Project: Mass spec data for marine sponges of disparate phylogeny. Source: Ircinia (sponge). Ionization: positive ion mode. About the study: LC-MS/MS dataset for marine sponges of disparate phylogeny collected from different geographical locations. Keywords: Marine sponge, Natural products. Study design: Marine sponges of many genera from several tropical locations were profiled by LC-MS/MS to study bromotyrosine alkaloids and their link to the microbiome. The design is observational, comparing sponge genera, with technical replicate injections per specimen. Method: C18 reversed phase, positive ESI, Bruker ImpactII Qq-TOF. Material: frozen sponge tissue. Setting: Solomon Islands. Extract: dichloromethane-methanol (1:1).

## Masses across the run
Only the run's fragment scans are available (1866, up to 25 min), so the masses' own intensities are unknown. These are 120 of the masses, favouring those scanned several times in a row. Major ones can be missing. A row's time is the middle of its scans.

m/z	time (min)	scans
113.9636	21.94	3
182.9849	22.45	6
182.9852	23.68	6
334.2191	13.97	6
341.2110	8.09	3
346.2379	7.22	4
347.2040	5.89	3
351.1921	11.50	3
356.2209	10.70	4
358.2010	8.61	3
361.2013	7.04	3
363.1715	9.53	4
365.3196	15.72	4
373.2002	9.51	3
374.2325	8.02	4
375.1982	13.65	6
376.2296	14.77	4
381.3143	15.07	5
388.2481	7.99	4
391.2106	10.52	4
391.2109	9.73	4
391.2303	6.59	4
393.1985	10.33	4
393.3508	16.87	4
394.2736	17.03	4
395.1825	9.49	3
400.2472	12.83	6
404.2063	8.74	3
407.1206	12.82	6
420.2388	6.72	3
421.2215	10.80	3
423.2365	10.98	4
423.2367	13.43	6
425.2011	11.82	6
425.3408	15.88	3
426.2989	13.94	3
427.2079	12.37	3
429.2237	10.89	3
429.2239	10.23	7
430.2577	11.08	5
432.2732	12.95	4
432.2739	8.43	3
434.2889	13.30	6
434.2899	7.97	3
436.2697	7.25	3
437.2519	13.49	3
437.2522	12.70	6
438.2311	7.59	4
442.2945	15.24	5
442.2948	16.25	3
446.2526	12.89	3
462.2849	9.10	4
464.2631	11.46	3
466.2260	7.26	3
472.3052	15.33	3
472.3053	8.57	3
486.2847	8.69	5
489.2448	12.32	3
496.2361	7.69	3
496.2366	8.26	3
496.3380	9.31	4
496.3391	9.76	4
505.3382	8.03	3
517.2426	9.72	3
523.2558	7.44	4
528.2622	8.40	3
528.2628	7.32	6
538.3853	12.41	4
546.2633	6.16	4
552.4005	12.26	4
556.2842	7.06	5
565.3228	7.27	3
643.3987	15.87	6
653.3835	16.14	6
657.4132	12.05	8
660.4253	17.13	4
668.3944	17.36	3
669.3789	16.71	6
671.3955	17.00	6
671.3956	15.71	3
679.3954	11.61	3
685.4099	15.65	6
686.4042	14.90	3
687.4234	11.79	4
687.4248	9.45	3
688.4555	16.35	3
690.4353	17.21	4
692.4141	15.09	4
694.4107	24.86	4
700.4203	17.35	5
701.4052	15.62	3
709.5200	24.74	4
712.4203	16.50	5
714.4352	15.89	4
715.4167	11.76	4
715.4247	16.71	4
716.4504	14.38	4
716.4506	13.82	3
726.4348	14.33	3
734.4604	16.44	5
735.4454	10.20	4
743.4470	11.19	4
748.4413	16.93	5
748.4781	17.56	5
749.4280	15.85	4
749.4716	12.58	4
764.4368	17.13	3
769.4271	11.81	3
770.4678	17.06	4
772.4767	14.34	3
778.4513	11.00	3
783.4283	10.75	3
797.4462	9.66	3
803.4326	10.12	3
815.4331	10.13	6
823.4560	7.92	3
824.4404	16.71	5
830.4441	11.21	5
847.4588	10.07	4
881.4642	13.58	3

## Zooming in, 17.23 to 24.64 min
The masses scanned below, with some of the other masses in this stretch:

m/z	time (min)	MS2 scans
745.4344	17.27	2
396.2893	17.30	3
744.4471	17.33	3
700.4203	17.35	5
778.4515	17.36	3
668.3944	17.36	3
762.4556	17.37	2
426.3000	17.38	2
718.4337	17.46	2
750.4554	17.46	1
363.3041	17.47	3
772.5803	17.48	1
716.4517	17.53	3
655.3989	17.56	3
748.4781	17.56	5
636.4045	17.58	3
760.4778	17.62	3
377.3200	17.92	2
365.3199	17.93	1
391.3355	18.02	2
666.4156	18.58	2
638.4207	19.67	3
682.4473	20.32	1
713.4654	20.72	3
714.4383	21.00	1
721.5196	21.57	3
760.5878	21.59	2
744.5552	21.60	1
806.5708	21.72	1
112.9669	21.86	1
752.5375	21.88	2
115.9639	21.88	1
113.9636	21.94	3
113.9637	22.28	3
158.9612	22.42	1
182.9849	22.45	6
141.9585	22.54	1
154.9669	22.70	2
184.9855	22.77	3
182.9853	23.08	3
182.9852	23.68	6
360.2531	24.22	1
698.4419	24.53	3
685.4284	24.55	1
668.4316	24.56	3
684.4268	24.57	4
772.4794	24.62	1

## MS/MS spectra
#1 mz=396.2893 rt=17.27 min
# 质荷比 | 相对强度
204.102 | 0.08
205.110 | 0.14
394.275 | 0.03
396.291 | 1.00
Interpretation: Ion formula probably C26H38NO2+.
Assigned peaks: 204.102 C12H14NO2+; 396.291 C26H38NO2+ precursor

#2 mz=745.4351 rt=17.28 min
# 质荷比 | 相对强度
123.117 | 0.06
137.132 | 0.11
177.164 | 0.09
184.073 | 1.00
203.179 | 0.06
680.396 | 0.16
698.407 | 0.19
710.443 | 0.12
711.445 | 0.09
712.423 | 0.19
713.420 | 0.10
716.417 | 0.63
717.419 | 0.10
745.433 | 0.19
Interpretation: Fragments with one fitting formula: 123.117 C9H15+. Formula: undetermined. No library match.

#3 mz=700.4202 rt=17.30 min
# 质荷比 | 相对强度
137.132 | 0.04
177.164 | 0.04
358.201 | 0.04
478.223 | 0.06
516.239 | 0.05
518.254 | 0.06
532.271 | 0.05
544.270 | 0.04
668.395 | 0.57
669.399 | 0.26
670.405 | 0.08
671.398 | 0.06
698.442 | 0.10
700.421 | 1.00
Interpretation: Neutral losses: CH4O to 668.395. Tentative formulas, best first: C43H58NO7+ 0.35. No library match.

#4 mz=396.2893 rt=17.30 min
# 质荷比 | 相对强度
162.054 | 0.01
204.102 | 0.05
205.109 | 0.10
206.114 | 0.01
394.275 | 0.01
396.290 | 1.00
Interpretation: Tentative formulas, best first: C26H38NO2+ 0.74. The first would be C26H37NO2 as [M+H]+. If C26H38NO2+: peaks explained: 204.102 C12H14NO2+, 162.054 C9H8NO2+. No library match.

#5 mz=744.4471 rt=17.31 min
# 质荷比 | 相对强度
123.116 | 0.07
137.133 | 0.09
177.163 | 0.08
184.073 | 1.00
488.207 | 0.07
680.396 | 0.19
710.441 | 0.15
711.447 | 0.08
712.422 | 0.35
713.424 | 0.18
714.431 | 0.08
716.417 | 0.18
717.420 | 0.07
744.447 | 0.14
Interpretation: Neutral losses: C2H4 to 716.417, CH4O to 712.422. Fragments with one fitting formula: 123.116 C9H15+. Tentative formulas, best first: C45H62NO8+ 0.09. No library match.

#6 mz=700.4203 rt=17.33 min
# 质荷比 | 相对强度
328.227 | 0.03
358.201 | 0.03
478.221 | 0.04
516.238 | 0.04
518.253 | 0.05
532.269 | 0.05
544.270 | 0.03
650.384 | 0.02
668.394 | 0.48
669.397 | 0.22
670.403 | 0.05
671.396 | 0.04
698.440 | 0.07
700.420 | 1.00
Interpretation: Neutral losses: CH4O to 668.394. Tentative formulas, best first: C43H58NO7+ 0.35. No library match.

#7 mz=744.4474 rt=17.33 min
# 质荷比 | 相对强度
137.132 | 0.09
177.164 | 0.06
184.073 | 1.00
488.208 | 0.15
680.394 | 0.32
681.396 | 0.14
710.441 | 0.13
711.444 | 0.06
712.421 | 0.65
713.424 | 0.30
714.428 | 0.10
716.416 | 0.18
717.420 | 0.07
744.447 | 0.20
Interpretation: Neutral losses: C2H4 to 716.416, CH4O to 712.421. Tentative formulas, best first: C45H62NO8+ 0.58. The first would be C45H61NO8 as [M+H]+. If C45H62NO8+: assigned ions: 716.416 C43H58NO8+, 712.421 C44H58NO7+, 680.394 C43H54NO6+, 488.208 C29H30NO6+. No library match.

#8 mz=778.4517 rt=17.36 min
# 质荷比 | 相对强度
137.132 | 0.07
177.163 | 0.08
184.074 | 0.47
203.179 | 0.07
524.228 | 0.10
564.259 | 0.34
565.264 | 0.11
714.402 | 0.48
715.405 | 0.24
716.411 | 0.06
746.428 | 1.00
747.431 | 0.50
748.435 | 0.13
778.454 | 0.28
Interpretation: Neutral losses: CH4O to 746.428. Formula: undetermined. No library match.

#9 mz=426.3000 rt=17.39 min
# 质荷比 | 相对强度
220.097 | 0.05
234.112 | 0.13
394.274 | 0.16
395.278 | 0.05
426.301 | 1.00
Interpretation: Ion formula probably C27H40NO3+.
Assigned peaks: 220.097 C12H14NO3+; 234.112 C13H16NO3+; 394.274 C26H36NO2+ (loss of CH4O); 426.301 C27H40NO3+ precursor

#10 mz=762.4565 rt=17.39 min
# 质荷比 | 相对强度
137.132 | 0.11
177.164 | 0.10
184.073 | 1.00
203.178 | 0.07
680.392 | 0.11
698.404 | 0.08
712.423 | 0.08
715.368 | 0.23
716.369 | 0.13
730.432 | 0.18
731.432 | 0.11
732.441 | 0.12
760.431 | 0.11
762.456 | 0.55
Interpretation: Neutral losses: CH2O to 732.441, CH4O to 730.432. Formula: undetermined. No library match.

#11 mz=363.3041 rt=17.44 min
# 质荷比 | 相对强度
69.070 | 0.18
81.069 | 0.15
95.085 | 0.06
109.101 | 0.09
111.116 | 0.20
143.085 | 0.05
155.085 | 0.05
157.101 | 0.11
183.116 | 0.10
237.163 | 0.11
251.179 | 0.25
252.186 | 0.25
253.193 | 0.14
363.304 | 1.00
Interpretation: Ion formula C27H39+; adduct and structure open. Likely class: Steroids and steroid derivatives.
Assigned peaks: 69.070 C5H9+; 81.069 C6H9+; 95.085 C7H11+; 109.101 C8H13+; 111.116 C8H15+; 143.085 C11H11+; 155.085 C12H11+; 157.101 C12H13+; 183.116 C14H15+; 237.163 C18H21+; 251.179 C19H23+; 253.193 C19H25+; 363.304 C27H39+ precursor

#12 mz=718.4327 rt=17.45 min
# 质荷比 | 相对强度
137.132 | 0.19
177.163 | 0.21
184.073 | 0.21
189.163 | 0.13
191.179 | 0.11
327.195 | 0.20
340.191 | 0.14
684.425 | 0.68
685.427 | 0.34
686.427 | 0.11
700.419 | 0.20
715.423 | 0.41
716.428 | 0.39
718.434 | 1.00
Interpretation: Neutral losses: H2O to 700.419. Formula: undetermined. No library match.

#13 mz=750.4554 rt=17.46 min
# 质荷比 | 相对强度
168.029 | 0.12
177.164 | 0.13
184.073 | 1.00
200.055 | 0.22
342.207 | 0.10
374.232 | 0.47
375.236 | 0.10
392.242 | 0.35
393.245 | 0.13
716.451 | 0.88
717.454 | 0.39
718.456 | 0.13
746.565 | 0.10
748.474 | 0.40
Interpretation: Formula: undetermined. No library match.

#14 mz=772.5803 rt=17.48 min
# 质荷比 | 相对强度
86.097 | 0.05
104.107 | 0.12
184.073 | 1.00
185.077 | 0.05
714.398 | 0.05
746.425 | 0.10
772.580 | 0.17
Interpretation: Ion formula C43H83NO8P+; adduct and structure open.
Assigned peaks: 86.097 C5H12N+; 104.107 C5H14NO+; 184.073 C5H15NO4P+; 772.580 C43H83NO8P+ precursor

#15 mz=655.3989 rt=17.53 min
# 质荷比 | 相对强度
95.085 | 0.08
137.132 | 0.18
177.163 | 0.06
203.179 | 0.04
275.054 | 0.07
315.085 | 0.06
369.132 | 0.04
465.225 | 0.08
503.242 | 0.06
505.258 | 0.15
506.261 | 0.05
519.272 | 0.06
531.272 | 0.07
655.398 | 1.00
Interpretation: C42H55O6+; most likely C42H54O6 as [M+H]+. No structure assigned.
Candidates for C42H54O6 [M+H]+, with the chance of each: 0.11 C=C1CCCC2C1(C)CCC(C)C2(C)CC1=C(O)c2c(oc3c(CC4(C)C(C)CCC5(C)C(=C)CCCC54)c(O)c(O)cc23)C(=O)C1=O; 0.04 C=C1CCCC2C1(C)CCC(C)C2(C)CC1=C(O)C(C2=CC(=O)C(=O)C(CC3(C)C(C)CCC4(C)C(=C)CCCC43)=C2O)=CC(=O)C1=O; 0.85 something else
Assigned peaks: 95.085 C7H11+; 203.179 C15H23+; 275.054 C14H11O6+; 315.085 C17H15O6+; 369.132 C21H21O6+; 465.225 C28H33O6+; 503.242 C31H35O6+; 505.258 C31H37O6+; 519.272 C32H39O6+; 531.272 C33H39O6+

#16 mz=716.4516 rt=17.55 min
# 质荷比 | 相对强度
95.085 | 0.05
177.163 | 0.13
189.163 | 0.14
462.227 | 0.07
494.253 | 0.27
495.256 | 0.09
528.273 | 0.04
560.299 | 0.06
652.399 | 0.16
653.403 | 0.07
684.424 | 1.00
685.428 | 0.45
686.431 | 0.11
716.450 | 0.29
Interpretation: Neutral losses: CH4O to 684.424. Fragments with one fitting formula: 95.085 C7H11+. Formula: undetermined. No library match.

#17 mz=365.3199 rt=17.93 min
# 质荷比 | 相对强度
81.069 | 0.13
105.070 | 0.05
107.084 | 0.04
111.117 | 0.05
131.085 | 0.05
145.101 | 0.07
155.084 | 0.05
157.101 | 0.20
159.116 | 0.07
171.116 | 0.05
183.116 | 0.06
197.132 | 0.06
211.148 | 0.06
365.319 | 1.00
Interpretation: C27H41+; most likely C27H44O2 as [M+H-2H2O]+. No structure assigned.
Candidates, with the chance of each: 0.27 alfacalcidol, C=C1C(=CC=C2CCCC3(C)C2CCC3C(C)CCCC(C)C)CC(O)CC1O as [M+H-2H2O]+; 0.09 CC(C)CCCC(C)C1CCC2C3C=CC4=CC(O)CC(O)C4(C)C3CCC12C as [M+H-2H2O]+; 0.06 CC(C)CCCC(C)C1CCC2C3=CC=C4CC(O)(O)CCC4(C)C3CCC21C as [M+H-2H2O]+; 0.05 cholesta-5,7-dien-3beta,25-diol, CC(CCCC(C)(C)O)C1CCC2C3=CC=C4CC(O)CCC4(C)C3CCC21C as [M+H-2H2O]+; 0.05 CC(C)CCCC(C)C1CCC2C3=CC=C4C=CC=CC4(C)C3CCC21C as [M+H]+; 0.48 something else
Assigned peaks: 81.069 C6H9+; 105.070 C8H9+; 107.084 C8H11+; 111.117 C8H15+; 131.085 C10H11+; 145.101 C11H13+; 155.084 C12H11+; 157.101 C12H13+; 159.116 C12H15+; 171.116 C13H15+; 183.116 C14H15+; 197.132 C15H17+; 211.148 C16H19+; 365.319 C27H41+ precursor

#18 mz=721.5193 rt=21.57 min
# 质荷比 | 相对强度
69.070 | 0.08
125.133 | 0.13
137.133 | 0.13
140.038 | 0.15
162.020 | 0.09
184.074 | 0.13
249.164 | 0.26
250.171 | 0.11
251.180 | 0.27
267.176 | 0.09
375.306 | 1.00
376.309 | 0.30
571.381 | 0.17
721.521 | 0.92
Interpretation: Fragments with one fitting formula: 125.133 C9H17+, 69.070 C5H9+. Formula: undetermined. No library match.

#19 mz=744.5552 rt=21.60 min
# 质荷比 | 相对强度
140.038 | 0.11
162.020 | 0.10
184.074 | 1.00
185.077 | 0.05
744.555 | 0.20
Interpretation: Ion formula probably C41H79NO8P+.

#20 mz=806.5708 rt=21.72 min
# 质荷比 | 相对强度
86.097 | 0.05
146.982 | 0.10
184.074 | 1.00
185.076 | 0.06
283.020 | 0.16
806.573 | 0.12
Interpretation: Likely the lipid PC 38:6 (C46H80NO8P, [M+H]+).
Assigned peaks: 86.097 C5H12N+; 806.573 C46H81NO8P+ precursor

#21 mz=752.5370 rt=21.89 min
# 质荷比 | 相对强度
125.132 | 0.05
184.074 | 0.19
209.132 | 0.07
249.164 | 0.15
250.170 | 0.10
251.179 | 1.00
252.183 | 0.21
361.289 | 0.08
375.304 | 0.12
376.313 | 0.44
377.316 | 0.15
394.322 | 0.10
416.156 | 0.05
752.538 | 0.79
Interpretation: Tentative formulas, best first: C39H79NO10P+ 0.15. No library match.

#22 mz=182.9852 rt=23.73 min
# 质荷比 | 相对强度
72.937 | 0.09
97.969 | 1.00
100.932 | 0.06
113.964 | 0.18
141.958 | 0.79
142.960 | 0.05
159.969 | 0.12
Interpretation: Reads as inorganic or metal-containing ion.

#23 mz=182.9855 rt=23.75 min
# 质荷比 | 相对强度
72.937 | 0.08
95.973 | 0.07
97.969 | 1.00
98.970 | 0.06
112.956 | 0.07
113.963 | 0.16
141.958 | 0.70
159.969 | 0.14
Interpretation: Reads as inorganic or metal-containing ion.

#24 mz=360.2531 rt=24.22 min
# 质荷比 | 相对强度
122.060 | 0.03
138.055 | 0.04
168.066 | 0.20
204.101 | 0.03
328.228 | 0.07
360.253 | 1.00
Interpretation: C22H34NO3+; most likely C22H33NO3 as [M+H]+. No structure assigned.
Assigned peaks: 122.060 C7H8NO+; 138.055 C7H8NO2+; 168.066 C8H10NO3+; 204.101 C12H14NO2+; 328.228 C21H30NO2+ (loss of CH4O); 360.253 C22H34NO3+ precursor

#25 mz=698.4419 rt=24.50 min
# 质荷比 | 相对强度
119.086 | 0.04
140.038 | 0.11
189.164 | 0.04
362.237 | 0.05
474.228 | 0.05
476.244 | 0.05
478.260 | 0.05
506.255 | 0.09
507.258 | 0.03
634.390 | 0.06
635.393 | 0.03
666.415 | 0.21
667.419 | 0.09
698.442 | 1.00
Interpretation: Neutral losses: CH4O to 666.415. Fragments with one fitting formula: 119.086 C9H11+. Formula: undetermined. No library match.

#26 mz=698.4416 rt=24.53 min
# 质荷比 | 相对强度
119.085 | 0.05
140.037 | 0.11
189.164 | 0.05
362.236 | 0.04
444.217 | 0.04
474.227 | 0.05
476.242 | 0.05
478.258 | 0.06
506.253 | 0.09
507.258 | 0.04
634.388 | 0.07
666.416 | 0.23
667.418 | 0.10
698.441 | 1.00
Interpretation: Neutral losses: CH4O to 666.416. Fragments with one fitting formula: 119.085 C9H11+. Formula: undetermined. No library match.

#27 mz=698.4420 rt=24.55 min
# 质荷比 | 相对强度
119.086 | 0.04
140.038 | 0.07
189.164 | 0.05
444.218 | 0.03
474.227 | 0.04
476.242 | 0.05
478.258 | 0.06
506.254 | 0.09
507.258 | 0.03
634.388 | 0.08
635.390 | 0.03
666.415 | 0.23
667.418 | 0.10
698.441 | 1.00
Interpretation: Neutral losses: CH4O to 666.415. Fragments with one fitting formula: 119.086 C9H11+. Formula: undetermined. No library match.

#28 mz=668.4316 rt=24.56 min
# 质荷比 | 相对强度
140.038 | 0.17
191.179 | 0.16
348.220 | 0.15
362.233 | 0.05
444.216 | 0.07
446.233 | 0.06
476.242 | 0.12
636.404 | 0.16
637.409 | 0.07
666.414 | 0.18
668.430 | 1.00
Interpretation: C43H58NO5+; most likely C43H57NO5 as [M+H]+. No structure assigned.
Assigned peaks: 191.179 C14H23+; 362.233 C21H32NO4+; 444.216 C28H30NO4+; 446.233 C28H32NO4+; 476.242 C29H34NO5+; 636.404 C42H54NO4+ (loss of CH4O); 668.430 C43H58NO5+ precursor

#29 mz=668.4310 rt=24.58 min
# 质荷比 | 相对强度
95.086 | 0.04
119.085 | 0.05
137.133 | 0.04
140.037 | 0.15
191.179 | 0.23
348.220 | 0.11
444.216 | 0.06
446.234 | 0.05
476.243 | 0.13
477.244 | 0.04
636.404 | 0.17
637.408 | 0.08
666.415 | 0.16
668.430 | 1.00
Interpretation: C43H58NO5+; most likely C43H57NO5 as [M+H]+. No structure assigned.
Assigned peaks: 95.086 C7H11+; 119.085 C9H11+; 191.179 C14H23+; 444.216 C28H30NO4+; 446.234 C28H32NO4+; 476.243 C29H34NO5+; 636.404 C42H54NO4+ (loss of CH4O); 668.430 C43H58NO5+ precursor

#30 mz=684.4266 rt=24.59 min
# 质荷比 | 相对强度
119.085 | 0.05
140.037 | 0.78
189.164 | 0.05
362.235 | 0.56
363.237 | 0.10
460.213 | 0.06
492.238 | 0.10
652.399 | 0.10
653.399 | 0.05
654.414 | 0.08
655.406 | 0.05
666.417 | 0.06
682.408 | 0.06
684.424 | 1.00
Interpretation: Neutral losses: CH4O to 652.399. Fragments with one fitting formula: 119.085 C9H11+. Formula: undetermined. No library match.

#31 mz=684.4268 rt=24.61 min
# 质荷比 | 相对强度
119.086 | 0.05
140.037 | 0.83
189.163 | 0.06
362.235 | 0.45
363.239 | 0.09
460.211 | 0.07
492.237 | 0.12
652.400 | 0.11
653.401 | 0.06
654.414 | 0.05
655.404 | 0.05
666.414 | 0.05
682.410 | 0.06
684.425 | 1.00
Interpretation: Neutral losses: CH4O to 652.400. Fragments with one fitting formula: 119.086 C9H11+. Tentative formulas, best first: C36H63NO9P+ 0.37. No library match.

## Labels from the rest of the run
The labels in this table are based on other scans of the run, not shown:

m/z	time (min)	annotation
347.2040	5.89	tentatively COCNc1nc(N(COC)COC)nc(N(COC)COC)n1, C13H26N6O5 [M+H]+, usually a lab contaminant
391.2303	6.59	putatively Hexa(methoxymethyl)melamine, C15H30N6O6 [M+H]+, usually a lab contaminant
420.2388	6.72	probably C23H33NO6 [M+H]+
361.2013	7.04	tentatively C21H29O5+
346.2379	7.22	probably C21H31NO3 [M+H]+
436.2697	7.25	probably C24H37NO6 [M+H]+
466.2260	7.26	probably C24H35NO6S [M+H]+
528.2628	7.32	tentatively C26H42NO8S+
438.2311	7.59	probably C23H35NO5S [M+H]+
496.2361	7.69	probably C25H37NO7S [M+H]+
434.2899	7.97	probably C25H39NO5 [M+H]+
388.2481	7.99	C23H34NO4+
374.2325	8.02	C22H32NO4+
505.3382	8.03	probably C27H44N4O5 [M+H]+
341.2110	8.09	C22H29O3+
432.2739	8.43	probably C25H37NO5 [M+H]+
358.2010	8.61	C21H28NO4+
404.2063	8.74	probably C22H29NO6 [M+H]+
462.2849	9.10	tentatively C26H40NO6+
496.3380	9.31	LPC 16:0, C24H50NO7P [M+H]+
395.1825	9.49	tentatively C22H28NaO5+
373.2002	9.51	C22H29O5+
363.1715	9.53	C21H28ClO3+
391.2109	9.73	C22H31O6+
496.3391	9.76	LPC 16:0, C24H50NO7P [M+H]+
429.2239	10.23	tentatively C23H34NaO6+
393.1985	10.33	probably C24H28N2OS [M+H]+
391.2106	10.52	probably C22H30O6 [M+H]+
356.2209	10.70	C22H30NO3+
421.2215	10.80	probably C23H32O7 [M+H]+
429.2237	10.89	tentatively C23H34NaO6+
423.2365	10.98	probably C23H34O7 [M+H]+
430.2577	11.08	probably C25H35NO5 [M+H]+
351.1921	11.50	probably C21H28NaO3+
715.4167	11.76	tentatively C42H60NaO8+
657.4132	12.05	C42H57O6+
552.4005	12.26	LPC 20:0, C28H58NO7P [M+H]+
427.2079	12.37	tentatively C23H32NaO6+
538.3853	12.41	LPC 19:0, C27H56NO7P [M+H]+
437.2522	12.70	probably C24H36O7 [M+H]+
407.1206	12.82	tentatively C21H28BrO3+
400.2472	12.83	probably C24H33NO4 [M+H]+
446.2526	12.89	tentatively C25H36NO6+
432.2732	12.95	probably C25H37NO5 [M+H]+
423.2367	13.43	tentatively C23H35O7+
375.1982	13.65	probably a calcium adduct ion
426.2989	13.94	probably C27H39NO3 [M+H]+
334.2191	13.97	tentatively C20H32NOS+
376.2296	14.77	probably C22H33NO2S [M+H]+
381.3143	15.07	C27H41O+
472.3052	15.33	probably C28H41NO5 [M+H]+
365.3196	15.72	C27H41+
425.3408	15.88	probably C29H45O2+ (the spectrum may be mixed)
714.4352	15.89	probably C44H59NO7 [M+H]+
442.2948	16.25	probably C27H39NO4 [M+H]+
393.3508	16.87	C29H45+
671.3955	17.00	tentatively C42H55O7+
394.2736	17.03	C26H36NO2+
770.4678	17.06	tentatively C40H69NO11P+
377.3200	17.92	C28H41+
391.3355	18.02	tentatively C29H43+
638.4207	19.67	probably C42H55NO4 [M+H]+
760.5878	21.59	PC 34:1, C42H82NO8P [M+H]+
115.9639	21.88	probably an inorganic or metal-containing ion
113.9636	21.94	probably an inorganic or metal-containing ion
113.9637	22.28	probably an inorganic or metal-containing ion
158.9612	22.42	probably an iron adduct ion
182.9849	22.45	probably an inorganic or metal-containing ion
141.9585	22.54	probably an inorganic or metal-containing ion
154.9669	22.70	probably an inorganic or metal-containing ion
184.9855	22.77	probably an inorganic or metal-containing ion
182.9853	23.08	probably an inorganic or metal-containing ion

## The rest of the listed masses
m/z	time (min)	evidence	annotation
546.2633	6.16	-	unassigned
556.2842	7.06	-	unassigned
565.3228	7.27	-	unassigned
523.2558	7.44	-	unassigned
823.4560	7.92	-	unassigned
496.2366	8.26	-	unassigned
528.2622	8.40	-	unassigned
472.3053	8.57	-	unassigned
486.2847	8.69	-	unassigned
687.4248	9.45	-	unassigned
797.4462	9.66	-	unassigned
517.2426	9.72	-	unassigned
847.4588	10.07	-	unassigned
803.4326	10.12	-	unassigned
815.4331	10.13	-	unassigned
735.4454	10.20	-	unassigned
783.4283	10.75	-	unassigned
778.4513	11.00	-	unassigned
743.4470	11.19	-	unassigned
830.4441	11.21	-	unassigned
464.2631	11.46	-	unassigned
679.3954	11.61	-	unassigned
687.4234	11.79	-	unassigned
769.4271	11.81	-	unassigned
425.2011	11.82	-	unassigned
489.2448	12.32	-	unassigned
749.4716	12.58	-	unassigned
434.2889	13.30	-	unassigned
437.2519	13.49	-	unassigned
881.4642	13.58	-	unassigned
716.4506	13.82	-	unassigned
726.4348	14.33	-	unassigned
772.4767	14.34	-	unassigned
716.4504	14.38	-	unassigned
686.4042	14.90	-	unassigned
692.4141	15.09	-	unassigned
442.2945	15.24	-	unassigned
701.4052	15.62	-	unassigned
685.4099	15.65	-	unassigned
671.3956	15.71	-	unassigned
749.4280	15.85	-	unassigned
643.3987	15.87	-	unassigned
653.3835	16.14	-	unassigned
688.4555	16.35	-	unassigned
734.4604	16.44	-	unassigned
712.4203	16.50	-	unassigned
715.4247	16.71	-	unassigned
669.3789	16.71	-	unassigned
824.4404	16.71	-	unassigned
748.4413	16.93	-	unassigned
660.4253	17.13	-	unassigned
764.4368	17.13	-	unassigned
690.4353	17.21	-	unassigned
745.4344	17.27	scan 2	unassigned
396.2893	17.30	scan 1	tentatively C26H38NO2+
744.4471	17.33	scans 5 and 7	unassigned
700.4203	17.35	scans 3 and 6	unassigned
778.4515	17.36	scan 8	unassigned
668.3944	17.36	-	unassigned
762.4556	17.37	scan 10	unassigned
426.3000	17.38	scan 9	tentatively C27H40NO3+
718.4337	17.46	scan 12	unassigned
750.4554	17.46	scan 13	unassigned
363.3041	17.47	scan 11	C27H39+
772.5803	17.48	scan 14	C43H83NO8P+
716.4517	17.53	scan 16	unassigned
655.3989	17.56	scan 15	probably C42H54O6 [M+H]+
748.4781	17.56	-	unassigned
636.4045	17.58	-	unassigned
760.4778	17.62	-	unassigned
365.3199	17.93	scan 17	probably C27H44O2 [M+H-2H2O]+
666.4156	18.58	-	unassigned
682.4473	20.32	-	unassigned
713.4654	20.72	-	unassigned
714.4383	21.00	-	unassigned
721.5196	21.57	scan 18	unassigned
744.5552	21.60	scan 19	tentatively C41H79NO8P+
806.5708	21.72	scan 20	likely PC 38:6, C46H80NO8P [M+H]+
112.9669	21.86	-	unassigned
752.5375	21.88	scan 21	unassigned
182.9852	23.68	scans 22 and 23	probably an inorganic or metal-containing ion
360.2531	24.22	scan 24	probably C22H33NO3 [M+H]+
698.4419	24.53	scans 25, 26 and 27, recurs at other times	unassigned (perhaps background, or a peak's tail)
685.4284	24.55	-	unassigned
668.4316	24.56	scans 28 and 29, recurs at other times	probably C43H57NO5 [M+H]+ (perhaps background, or a peak's tail)
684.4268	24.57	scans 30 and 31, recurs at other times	unassigned (perhaps background, or a peak's tail)
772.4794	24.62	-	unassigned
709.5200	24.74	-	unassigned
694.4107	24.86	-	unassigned